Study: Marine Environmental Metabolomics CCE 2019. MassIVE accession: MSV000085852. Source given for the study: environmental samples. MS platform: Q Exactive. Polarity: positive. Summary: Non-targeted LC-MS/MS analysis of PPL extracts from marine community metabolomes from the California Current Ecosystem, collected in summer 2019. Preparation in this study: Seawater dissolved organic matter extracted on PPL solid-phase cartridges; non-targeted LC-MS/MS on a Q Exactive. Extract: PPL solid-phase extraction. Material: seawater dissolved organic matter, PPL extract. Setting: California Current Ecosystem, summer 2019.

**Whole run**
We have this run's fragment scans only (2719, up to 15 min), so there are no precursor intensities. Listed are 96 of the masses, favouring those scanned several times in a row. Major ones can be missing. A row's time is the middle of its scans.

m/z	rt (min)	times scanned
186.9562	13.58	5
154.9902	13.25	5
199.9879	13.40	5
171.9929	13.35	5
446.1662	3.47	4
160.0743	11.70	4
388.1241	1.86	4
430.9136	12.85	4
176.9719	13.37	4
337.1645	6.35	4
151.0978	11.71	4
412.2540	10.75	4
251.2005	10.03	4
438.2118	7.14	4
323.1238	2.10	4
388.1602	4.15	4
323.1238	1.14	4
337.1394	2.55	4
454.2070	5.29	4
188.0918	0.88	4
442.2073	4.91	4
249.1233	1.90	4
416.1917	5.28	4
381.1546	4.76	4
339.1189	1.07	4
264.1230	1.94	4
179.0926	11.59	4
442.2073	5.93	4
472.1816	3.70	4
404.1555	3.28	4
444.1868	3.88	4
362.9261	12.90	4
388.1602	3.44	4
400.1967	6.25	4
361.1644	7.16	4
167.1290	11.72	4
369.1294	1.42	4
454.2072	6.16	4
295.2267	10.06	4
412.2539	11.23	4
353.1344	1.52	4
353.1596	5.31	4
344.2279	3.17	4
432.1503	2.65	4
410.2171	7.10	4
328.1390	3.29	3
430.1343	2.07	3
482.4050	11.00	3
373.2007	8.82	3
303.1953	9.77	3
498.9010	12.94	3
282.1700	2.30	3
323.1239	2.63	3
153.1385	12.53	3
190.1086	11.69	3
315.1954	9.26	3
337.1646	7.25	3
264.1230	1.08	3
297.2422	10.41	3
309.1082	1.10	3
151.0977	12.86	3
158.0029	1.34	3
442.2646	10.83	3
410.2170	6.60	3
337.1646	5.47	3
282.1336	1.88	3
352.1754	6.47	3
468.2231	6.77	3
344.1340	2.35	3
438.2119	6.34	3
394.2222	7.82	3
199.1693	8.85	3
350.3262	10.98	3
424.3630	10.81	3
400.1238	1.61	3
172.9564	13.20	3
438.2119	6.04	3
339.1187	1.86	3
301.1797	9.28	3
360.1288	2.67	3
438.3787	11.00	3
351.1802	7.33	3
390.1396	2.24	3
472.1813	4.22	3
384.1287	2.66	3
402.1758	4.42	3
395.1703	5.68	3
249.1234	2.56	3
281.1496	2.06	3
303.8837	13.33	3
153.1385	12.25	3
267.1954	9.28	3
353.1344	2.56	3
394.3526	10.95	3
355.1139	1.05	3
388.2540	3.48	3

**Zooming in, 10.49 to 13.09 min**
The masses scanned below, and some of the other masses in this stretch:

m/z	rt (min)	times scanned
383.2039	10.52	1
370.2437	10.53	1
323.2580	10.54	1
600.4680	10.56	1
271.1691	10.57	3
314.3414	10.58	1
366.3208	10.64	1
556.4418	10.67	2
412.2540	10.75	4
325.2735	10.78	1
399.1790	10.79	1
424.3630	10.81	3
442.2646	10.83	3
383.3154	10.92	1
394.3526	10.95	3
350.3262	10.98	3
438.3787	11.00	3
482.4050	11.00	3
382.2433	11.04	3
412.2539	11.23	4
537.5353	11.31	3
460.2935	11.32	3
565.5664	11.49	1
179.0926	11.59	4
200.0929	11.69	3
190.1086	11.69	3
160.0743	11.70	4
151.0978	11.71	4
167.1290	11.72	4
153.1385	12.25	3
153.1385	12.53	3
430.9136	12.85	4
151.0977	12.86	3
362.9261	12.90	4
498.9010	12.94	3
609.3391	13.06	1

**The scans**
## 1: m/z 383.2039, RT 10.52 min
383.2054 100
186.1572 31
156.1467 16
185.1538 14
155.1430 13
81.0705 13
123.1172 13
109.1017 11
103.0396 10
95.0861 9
Composition C18H32NaO7+; not identified further. This ion alone may not settle the call.
Peak assignments: 383.2054 C18H32NaO7+ precursor; 185.1538 C11H21O2+; 155.1430 C10H19O+; 123.1172 C9H15+; 109.1017 C8H13+; 103.0396 C4H7O3+; 95.0861 C7H11+; 81.0705 C6H9+

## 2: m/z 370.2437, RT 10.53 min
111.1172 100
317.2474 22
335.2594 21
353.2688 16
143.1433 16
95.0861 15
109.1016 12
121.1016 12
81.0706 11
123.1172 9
Best ion formula, uncertain: C16H36NO8+. This ion alone may not settle the call.
Peak assignments: 143.1433 C9H19O+; 123.1172 C9H15+; 121.1016 C9H13+; 111.1172 C8H15+; 109.1016 C8H13+; 95.0861 C7H11+; 81.0706 C6H9+

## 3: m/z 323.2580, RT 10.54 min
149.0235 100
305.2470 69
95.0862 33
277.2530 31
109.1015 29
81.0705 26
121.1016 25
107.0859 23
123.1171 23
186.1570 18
Composition C20H35O3+; not identified further.
Peak assignments: 277.2530 C19H33O+ loss of CH2O2; 123.1171 C9H15+; 121.1016 C9H13+; 109.1015 C8H13+; 107.0859 C8H11+; 95.0862 C7H11+; 81.0705 C6H9+

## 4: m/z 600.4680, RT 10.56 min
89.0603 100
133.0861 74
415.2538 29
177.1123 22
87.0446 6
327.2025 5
Likely Polidocanol, CCCCCCCCCCCCOCCOCCOCCOCCOCCOCCOCCOCCOCCO or a close isomer (C30H62O10, [M+NH4]+).
Peak assignments: 327.2025 C14H31O8+; 177.1123 C8H17O4+; 89.0603 C4H9O2+; 87.0446 C4H7O2+

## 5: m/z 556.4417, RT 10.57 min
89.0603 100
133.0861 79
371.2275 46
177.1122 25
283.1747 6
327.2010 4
Likely Octaethylene glycol monododecyl ether, CCCCCCCCCCCCOCCOCCOCCOCCOCCOCCOCCOCCO or a close isomer (C28H58O9, [M+NH4]+).
Peak assignments: 177.1122 C8H17O4+; 89.0603 C4H9O2+

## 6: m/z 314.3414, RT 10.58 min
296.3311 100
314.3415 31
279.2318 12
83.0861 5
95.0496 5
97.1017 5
Composition C20H44NO+; not identified further.

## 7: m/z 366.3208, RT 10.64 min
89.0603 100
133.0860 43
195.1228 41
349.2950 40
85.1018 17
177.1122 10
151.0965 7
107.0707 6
[M+NH4]+ of C19H40O5; a weak lead is 2-[2-[2-(2-undecoxyethoxy)ethoxy]ethoxy]ethanol, CCCCCCCCCCCOCCOCCOCCOCCO or something close to it. Class: Organooxygen compounds.
Structure candidates for C19H40O5 [M+NH4]+, most likely first: 2-[2-[2-(2-undecoxyethoxy)ethoxy]ethoxy]ethanol, CCCCCCCCCCCOCCOCCOCCOCCO (0.27); something else (0.73)
Peak assignments: 195.1228 C8H19O5+; 151.0965 C6H15O4+; 107.0707 C4H11O3+; 85.1018 C6H13+

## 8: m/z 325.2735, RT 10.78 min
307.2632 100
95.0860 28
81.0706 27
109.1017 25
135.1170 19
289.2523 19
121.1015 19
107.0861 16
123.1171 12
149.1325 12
Composition C20H37O3+; not identified further.
Peak assignments: 149.1325 C11H17+; 135.1170 C10H15+; 123.1171 C9H15+; 121.1015 C9H13+; 109.1017 C8H13+; 107.0861 C8H11+; 95.0860 C7H11+; 81.0706 C6H9+

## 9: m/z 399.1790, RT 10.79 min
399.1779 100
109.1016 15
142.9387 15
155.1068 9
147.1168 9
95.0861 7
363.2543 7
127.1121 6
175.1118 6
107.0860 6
By mass alone: 155.1068 C9H15O2+, 127.1121 C8H15O+, 109.1016 C8H13+, 107.0860 C8H11+, 95.0861 C7H11+.

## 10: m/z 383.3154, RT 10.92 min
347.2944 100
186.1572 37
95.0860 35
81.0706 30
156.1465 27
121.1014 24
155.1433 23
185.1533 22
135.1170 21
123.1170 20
Composition C23H43O4+; not identified further.
Peak assignments: 155.1433 C10H19O+; 135.1170 C10H15+; 123.1170 C9H15+; 121.1014 C9H13+; 95.0860 C7H11+; 81.0706 C6H9+

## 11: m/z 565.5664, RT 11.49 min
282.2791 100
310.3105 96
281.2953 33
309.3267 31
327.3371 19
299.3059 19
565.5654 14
Composition C36H73N2O2+; not identified further.

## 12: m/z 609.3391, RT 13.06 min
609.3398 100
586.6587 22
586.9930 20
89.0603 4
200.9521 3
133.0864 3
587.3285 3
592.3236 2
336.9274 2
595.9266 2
Composition C34H50NaO8+; not identified further. This ion alone may not settle the call.

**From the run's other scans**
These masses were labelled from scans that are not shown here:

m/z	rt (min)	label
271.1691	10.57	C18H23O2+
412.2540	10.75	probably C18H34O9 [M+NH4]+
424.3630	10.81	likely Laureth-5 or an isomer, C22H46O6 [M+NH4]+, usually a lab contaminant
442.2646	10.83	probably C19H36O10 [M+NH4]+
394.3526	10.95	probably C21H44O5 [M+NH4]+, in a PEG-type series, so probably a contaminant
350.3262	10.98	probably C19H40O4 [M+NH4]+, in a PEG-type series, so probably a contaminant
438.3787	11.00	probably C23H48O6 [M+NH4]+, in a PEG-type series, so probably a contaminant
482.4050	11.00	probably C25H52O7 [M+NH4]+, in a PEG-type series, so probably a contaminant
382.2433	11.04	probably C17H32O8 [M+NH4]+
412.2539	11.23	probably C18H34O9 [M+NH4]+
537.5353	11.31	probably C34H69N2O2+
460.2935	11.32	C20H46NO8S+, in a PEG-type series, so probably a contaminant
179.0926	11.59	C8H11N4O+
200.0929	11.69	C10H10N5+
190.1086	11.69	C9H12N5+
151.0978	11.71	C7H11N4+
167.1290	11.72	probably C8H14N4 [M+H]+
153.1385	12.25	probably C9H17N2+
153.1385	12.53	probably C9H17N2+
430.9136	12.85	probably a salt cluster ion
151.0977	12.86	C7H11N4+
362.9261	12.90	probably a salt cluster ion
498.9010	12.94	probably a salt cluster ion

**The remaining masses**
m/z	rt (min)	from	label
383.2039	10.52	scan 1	probably C18H32NaO7+
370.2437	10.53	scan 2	tentatively C16H36NO8+
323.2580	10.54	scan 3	C20H35O3+
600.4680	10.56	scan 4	likely Polidocanol or an isomer, C30H62O10 [M+NH4]+, usually a lab contaminant
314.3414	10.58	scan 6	probably C20H44NO+
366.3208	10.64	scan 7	tentatively 2-[2-[2-(2-undecoxyethoxy)ethoxy]ethoxy]ethanol or an isomer, C19H40O5 [M+NH4]+, usually a lab contaminant
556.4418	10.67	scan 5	likely Octaethylene glycol monododecyl ether or an isomer, C28H58O9 [M+NH4]+, usually a lab contaminant
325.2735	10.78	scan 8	C20H37O3+
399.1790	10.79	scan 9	unknown
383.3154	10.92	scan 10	C23H43O4+
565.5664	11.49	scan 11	probably C36H73N2O2+
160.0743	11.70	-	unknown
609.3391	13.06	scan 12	probably C34H50NaO8+